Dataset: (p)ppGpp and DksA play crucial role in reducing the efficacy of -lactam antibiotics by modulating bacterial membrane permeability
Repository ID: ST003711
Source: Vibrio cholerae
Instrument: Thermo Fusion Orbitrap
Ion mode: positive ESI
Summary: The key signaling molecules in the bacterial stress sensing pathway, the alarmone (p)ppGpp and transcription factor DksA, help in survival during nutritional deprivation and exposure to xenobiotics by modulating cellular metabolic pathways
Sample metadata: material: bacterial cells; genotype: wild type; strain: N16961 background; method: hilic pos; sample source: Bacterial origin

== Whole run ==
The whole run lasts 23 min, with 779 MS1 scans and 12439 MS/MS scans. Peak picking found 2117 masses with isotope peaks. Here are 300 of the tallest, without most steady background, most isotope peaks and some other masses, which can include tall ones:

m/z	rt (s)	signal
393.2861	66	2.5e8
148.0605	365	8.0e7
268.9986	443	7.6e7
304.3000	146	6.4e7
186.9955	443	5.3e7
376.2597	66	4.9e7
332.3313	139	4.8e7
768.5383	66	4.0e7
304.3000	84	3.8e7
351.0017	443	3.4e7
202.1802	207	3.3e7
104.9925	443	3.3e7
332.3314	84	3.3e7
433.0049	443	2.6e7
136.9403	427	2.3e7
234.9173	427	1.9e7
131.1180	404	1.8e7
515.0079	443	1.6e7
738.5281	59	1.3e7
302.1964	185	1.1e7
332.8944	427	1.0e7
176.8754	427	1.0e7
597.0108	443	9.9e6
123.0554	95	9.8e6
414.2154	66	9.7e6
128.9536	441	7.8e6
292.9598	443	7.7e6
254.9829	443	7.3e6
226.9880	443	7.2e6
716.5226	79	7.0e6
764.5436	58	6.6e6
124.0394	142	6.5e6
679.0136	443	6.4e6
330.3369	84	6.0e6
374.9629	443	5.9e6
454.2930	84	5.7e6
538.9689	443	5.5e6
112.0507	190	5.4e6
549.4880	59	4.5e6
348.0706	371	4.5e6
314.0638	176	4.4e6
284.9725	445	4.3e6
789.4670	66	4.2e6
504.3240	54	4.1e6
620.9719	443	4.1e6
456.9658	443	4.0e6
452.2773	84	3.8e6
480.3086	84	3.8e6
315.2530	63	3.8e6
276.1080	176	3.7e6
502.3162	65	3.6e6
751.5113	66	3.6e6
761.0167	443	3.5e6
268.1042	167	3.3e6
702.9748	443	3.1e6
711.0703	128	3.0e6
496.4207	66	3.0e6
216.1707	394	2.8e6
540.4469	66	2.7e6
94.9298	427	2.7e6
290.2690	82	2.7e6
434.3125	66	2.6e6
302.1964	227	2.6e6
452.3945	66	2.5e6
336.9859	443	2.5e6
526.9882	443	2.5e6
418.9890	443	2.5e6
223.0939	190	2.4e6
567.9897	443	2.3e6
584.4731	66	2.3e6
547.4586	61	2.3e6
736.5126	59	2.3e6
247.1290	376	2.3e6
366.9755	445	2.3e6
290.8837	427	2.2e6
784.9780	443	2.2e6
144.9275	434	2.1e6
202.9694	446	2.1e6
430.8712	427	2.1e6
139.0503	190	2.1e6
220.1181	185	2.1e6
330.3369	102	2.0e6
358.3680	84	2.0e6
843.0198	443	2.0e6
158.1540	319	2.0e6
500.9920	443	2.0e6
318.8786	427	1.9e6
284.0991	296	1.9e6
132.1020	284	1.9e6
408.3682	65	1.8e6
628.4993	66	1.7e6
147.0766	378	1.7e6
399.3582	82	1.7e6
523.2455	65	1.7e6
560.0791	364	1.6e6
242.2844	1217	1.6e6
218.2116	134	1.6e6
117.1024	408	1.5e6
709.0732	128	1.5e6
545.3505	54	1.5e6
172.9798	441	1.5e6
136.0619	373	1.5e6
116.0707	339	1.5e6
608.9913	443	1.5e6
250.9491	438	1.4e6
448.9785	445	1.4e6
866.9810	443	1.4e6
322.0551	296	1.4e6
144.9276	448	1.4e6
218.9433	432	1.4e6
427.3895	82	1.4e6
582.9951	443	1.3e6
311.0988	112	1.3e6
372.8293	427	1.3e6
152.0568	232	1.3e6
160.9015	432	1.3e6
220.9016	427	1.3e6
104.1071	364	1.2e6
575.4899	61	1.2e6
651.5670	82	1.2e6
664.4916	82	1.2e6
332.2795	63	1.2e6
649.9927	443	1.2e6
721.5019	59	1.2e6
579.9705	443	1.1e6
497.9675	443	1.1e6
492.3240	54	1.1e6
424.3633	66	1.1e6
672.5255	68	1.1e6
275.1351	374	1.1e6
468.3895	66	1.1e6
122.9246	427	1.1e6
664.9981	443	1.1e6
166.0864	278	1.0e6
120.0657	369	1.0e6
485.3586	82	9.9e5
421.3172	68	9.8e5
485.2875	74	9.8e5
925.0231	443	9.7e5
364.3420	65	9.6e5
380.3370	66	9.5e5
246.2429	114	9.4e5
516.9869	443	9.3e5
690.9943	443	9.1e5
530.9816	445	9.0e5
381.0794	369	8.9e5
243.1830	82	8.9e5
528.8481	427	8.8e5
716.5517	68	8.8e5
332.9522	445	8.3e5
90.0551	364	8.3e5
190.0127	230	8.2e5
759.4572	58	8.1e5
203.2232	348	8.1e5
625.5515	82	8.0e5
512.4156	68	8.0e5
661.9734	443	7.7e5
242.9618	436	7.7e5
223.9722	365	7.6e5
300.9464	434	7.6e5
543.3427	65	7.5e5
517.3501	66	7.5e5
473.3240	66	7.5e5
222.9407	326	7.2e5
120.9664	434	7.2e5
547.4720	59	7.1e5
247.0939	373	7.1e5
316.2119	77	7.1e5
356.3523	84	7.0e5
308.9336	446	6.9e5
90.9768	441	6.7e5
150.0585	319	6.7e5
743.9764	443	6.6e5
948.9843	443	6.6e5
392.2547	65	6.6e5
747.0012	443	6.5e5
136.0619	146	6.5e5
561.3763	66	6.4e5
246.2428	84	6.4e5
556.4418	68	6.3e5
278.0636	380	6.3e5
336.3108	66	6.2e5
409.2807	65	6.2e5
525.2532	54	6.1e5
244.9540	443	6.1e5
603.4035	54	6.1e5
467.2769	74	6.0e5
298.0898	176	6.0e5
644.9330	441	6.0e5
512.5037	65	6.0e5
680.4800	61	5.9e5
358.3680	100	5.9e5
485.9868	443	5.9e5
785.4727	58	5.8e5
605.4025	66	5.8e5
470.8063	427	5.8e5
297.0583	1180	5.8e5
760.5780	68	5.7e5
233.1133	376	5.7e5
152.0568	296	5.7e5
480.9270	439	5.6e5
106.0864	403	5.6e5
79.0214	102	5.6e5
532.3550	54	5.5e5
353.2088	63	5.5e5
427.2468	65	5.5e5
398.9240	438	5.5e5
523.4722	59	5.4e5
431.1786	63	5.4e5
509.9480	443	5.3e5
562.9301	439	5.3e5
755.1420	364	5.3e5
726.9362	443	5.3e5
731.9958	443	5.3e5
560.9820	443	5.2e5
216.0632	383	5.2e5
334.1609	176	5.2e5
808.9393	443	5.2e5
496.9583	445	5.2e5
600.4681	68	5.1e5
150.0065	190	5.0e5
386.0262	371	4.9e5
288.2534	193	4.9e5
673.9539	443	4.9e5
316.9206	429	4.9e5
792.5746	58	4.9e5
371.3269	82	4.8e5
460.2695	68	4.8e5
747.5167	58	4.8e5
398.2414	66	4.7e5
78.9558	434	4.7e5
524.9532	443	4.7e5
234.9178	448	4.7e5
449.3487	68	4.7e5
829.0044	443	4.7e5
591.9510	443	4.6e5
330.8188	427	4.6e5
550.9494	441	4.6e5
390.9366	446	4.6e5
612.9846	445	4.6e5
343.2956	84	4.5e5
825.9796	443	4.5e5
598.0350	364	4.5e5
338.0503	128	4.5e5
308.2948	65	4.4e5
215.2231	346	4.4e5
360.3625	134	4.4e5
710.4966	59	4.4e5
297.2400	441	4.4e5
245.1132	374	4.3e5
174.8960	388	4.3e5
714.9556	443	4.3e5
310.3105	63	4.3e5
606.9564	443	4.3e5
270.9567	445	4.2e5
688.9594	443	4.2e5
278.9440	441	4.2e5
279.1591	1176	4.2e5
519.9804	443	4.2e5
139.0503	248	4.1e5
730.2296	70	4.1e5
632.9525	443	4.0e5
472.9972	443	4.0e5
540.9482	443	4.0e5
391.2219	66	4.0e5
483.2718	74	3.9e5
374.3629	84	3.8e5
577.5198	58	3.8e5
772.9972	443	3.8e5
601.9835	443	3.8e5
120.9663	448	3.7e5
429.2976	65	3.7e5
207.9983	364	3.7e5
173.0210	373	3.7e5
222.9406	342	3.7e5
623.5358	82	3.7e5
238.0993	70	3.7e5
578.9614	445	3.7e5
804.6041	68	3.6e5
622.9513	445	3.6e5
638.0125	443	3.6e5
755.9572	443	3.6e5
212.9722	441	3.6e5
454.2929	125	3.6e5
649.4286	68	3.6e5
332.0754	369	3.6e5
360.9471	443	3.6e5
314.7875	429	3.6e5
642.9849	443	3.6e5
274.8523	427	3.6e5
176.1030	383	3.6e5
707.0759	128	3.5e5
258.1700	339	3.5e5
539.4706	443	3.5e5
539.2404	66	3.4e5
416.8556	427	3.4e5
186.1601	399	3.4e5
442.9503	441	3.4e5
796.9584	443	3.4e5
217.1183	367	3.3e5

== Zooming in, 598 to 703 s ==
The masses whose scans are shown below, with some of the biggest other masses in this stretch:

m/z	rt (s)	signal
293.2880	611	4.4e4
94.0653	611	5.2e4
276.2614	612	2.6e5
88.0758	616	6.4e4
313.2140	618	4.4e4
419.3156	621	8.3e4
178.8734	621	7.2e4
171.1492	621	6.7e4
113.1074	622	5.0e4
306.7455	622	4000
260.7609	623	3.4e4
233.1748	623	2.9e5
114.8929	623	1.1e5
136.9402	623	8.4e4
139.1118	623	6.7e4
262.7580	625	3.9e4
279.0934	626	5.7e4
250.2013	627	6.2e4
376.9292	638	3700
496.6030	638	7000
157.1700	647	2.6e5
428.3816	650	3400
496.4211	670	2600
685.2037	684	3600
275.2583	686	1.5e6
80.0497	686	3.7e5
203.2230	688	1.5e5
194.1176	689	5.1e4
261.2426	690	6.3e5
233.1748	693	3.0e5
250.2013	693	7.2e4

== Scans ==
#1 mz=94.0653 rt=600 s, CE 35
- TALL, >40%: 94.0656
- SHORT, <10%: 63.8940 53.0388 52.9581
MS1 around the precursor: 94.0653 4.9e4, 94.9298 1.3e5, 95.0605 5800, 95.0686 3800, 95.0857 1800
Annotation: Ion formula C6H8N+; adduct and structure open.

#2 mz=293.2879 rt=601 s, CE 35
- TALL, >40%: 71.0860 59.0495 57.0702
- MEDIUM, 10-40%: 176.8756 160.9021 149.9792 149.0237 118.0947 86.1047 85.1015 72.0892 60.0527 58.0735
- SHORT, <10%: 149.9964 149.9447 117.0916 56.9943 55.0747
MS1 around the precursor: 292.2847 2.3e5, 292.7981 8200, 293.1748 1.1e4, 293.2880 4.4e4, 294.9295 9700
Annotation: Ion C16H38NO3+, likely [M+NH4]+ of C16H34O3; structure open. The selected precursor is its M+1 isotope peak.

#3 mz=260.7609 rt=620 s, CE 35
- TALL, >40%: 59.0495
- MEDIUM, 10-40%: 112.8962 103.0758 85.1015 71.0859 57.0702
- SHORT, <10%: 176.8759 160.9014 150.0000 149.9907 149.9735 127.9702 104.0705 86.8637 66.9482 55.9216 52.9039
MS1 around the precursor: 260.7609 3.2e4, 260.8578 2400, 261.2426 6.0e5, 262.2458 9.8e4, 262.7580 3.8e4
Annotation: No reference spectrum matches. Formula: undetermined. Small ions: 59.0495 C3H7O+, 57.0702 C4H9+. The spectrum may be mixed.

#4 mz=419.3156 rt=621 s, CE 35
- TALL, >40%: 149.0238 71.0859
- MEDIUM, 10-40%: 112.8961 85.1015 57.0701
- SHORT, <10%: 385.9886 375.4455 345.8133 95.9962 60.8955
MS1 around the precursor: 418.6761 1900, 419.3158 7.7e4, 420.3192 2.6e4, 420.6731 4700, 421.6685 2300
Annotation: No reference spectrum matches. Ranked ion formulas (unconfirmed): C26H43O4+, score 0.80. The first would be C26H42O4 as [M+H]+. Small ions: 85.1015 C6H13+, 71.0859 C5H11+, 57.0701 C4H9+.

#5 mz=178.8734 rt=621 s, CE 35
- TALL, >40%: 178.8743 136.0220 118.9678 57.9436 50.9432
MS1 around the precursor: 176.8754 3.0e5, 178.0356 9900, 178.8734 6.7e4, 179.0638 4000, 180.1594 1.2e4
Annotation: Reads as inorganic or metal-containing ion.

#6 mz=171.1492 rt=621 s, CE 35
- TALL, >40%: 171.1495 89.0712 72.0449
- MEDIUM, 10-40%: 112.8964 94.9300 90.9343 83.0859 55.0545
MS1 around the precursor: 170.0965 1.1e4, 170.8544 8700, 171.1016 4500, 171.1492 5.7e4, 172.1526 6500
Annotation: Tentatively 3-Cyclohexyl-1,1-dimethylurea, CN(C)C(=O)NC1CCCCC1 (C9H18N2O, [M+H]+).
Candidates for C9H18N2O [M+H]+, with the chance of each:
- 0.60 3-Cyclohexyl-1,1-dimethylurea, CN(C)C(=O)NC1CCCCC1
- 0.05 N,N,4,4,6-pentamethyl-5,6-dihydro-1,3-oxazin-2-amine, CC1CC(C)(C)N=C(N(C)C)O1
- 0.35 none of these

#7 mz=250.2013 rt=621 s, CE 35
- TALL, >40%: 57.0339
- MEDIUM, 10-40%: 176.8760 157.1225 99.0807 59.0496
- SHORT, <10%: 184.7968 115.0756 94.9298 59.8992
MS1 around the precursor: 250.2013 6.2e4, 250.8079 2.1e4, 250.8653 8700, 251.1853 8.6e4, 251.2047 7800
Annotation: Best ion formula, uncertain: C12H28NO4+.
Candidates for C12H24O4 [M+NH4]+, with the chance of each:
- 0.31 C=CCOCC(C)OCC(C)OCC(C)O
- 0.05 2-[2-(2-prop-2-enoxypropoxy)propoxy]propan-1-ol, C=CCOC(C)COC(C)COC(C)CO
- 0.64 none of these

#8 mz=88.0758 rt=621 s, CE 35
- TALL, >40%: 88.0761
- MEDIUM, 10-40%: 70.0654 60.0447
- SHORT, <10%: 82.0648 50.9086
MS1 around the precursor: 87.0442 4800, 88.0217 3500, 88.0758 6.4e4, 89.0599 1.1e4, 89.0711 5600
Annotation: Ion C4H10NO+, likely [M+H]+ of C4H9NO; structure open.
Candidates for C4H9NO [M+H]+, with the chance of each:
- 0.37 1-ethylaziridin-2-ol, CCN1CC1O
- 0.08 2-aminobut-3-en-2-ol, C=CC(C)(N)O
- 0.07 2-(1-Aziridinyl)ethanol, OCCN1CC1
- 0.48 none of these

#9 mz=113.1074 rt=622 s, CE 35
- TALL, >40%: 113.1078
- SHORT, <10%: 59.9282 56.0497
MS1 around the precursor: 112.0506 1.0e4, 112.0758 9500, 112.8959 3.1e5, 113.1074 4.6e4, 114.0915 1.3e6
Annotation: Best ion formula, uncertain: C6H13N2+. A better scan would help confirm this. The spectrum may be mixed.
Candidates for C6H12N2 [M+H]+, with the chance of each:
- 0.11 3-methylpenta-1,3-diene-1,1-diamine, CC=C(C)C=C(N)N
- 0.89 none of these

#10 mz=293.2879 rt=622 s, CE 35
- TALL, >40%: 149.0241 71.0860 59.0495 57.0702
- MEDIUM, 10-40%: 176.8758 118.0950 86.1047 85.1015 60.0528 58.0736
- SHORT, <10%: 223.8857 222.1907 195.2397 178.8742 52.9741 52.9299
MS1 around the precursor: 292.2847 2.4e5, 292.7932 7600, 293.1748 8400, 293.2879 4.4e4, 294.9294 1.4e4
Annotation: Ion C16H38NO3+, likely [M+NH4]+ of C16H34O3; structure open. The selected precursor is its M+1 isotope peak.

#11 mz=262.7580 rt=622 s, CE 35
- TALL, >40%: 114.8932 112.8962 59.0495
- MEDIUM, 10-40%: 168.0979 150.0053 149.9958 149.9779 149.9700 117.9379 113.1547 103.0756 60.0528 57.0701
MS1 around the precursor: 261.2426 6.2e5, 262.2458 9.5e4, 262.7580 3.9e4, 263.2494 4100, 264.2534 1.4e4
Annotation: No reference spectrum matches. Formula: undetermined. Small ions: 59.0495 C3H7O+, 57.0701 C4H9+. The spectrum may be mixed.

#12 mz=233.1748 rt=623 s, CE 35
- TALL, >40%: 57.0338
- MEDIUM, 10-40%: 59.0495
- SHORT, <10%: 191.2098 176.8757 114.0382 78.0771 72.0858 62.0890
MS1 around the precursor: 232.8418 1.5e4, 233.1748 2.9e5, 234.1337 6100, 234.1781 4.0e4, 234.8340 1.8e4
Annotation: Best ion formula, uncertain: C12H25O4+.
Candidates, with the chance of each:
- 0.04 CC(O)COC(C)COCC(C)OCC(C)O as [M+H-H2O]+
- 0.04 Tetrapropylene glycol, CC(O)COC(C)COC(C)COC(C)CO as [M+H-H2O]+
- 0.03 CC=COCC(C)OCC(C)OCC(C)O as [M+H]+
- 0.89 none of these

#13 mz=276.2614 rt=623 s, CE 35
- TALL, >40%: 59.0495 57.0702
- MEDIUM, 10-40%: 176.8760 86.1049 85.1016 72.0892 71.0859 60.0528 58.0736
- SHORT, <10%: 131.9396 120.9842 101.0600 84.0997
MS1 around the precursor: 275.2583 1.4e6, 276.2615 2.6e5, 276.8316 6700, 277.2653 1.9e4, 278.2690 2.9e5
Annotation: Ion C16H35O3+, likely [M+H]+ of C16H34O3; structure open. The selected precursor is its M+1 isotope peak.

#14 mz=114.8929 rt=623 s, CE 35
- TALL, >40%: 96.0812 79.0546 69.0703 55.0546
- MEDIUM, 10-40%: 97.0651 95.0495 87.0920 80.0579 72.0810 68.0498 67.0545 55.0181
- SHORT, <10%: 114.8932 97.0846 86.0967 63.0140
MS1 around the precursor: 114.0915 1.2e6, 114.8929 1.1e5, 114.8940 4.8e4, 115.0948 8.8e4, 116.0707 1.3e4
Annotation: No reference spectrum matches. Formula: undetermined. The spectrum may be mixed.

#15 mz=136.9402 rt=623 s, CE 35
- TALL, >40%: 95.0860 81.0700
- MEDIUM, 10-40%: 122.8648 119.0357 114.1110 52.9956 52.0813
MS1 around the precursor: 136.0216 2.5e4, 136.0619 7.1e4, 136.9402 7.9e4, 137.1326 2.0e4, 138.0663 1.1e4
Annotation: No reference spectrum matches. Formula: undetermined.

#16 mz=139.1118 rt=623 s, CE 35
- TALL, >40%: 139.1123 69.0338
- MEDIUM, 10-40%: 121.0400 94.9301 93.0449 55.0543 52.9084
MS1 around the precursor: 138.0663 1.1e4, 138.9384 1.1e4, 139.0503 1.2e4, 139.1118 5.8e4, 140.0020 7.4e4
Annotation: Ion C9H15O+, likely [M+H]+ of C9H14O; structure open. A better scan would help confirm this.
Candidates for C9H14O [M+H]+, with the chance of each:
- 0.27 Isophorone, CC1=CC(=O)CC(C)(C)C1
- 0.08 nona-2,8-dien-4-one, C=CCCCC(=O)C=CC
- 0.08 2-pentylfuran, CCCCCc1ccco1
- 0.57 none of these

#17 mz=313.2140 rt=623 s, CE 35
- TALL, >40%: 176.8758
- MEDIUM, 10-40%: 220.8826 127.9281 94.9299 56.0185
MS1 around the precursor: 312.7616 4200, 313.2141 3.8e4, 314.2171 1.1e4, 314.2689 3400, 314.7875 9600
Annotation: Ion formula C16H34KO3+; adduct and structure open. Another ion of the same compound would help confirm this. Much of the strong signal is not assigned to this ion.

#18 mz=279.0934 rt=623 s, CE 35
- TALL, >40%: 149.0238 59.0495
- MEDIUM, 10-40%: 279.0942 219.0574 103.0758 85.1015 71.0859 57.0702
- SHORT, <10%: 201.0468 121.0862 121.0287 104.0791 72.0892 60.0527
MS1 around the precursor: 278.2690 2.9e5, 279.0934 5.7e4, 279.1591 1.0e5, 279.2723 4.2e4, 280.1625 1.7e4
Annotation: Best ion formula, uncertain: C18H16OP+. Much of the strong signal is not assigned to this ion. The spectrum may be mixed.

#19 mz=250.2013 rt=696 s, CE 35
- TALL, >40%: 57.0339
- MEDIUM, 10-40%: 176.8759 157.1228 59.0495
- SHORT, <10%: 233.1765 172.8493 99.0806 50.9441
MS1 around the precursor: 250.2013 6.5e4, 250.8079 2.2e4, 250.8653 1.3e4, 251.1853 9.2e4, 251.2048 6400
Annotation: Best ion formula, uncertain: C12H28NO4+.
Candidates for C12H24O4 [M+NH4]+, with the chance of each:
- 0.31 C=CCOCC(C)OCC(C)OCC(C)O
- 0.05 2-[2-(2-prop-2-enoxypropoxy)propoxy]propan-1-ol, C=CCOC(C)COC(C)COC(C)CO
- 0.64 none of these

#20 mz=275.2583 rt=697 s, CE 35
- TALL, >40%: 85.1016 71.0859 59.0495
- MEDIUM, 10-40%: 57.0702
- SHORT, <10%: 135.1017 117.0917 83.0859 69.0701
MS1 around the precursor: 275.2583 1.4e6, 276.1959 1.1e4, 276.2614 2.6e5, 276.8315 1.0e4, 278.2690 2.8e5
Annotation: Ion C16H35O3+, likely [M+H]+ of C16H34O3; structure open.
Candidates for C16H34O3 [M+H]+, with the chance of each:
- 0.11 1-(1-decoxypropan-2-yloxy)propan-2-ol, CCCCCCCCCCOCC(C)OCC(C)O
- 0.08 CC(C)CCCC(C)CCOCC(C)OCC(C)O (in silico)
- 0.81 none of these

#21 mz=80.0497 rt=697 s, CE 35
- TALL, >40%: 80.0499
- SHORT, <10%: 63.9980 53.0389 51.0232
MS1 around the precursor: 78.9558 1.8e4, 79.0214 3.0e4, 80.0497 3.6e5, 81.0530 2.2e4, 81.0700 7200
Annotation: Ion formula C5H6N+; adduct and structure open. May be an in-source fragment.

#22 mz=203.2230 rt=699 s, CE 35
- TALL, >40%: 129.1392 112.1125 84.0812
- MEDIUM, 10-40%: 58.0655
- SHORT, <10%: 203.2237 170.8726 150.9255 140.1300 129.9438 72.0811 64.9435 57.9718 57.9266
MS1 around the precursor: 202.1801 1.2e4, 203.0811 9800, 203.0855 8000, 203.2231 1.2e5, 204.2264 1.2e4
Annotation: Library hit: Spermine; C10H26N4; [M+H]+; NCCCNCCCCNCCCN. Belongs to Organonitrogen compounds.

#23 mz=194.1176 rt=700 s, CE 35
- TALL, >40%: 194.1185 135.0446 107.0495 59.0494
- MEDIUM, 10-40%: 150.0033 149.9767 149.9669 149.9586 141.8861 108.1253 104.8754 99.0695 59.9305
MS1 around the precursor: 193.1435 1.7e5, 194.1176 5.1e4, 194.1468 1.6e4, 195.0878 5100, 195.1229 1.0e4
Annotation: Ion formula C11H16NO2+; adduct and structure open.

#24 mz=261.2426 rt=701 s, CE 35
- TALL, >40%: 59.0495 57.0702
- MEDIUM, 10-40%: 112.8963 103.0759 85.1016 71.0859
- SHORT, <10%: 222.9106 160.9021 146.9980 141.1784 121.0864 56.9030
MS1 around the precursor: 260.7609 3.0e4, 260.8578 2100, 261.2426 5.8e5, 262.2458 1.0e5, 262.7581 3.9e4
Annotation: Ion C15H33O3+, likely [M+H]+ of C15H32O3; structure open. Likely class: Organooxygen compounds.
Candidates for C15H32O3 [M+H]+, with the chance of each:
- 0.45 1-[2-(2-methoxyethoxy)ethoxy]decane, CCCCCCCCCCOCCOCCOC
- 0.55 none of these

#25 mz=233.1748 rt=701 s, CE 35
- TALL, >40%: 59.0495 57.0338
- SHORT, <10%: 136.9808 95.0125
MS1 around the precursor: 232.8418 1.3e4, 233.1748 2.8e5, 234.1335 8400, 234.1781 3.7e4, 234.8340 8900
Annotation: Ion formula C12H25O4+; adduct and structure open.
Candidates, with the chance of each:
- 0.09 3-[3-(3-prop-2-enoxypropoxy)propoxy]propan-1-ol, C=CCOCCCOCCCOCCCO as [M+H]+
- 0.05 Tetrapropylene glycol, CC(O)COC(C)COC(C)COC(C)CO as [M+H-H2O]+
- 0.86 none of these

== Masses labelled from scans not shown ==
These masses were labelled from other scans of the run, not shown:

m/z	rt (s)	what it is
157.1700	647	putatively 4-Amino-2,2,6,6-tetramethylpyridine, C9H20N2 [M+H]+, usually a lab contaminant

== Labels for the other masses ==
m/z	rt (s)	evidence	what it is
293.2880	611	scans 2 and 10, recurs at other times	perhaps an isotope peak of C16H38NO3+ (perhaps background, or a peak's tail)
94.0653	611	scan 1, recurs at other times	probably C6H8N+ (perhaps background, or a peak's tail)
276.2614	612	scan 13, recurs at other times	perhaps an isotope peak of C16H35O3+ (perhaps background, or a peak's tail)
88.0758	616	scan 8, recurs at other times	probably C4H9NO [M+H]+ (perhaps background, or a peak's tail)
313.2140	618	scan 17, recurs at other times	probably C16H34KO3+ (the spectrum may be mixed) (perhaps background, or a peak's tail)
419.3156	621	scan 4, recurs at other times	unlabelled (perhaps background, or a peak's tail)
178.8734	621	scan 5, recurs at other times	probably an inorganic or metal-containing ion (perhaps background, or a peak's tail)
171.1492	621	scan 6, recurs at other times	tentatively 3-Cyclohexyl-1,1-dimethylurea, C9H18N2O [M+H]+ (perhaps background, or a peak's tail)
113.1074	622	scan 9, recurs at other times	tentatively C6H13N2+ (the spectrum may be mixed) (perhaps background, or a peak's tail)
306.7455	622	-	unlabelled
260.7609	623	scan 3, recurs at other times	unlabelled (perhaps background, or a peak's tail)
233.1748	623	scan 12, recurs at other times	tentatively C12H25O4+ (perhaps background, or a peak's tail)
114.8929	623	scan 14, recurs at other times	unlabelled (perhaps background, or a peak's tail)
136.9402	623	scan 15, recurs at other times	unlabelled (perhaps background, or a peak's tail)
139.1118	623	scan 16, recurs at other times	probably C9H14O [M+H]+ (perhaps background, or a peak's tail)
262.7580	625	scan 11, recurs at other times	unlabelled (perhaps background, or a peak's tail)
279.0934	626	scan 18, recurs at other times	tentatively C18H16OP+ (the spectrum may be mixed) (perhaps background, or a peak's tail)
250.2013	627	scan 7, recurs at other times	tentatively C12H28NO4+ (perhaps background, or a peak's tail)
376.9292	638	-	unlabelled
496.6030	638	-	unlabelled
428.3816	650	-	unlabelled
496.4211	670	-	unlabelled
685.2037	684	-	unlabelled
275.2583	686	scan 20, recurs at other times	probably C16H34O3 [M+H]+ (perhaps background, or a peak's tail)
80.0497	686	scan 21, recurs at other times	C5H6N+ (perhaps background, or a peak's tail)
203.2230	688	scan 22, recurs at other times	putatively Spermine, C10H26N4 [M+H]+ (perhaps background, or a peak's tail)
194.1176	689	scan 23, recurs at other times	C11H16NO2+ (perhaps background, or a peak's tail)
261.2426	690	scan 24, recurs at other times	probably C15H32O3 [M+H]+ (perhaps background, or a peak's tail)
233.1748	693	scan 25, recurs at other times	C12H25O4+ (perhaps background, or a peak's tail)
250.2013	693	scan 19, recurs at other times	tentatively C12H28NO4+ (perhaps background, or a peak's tail)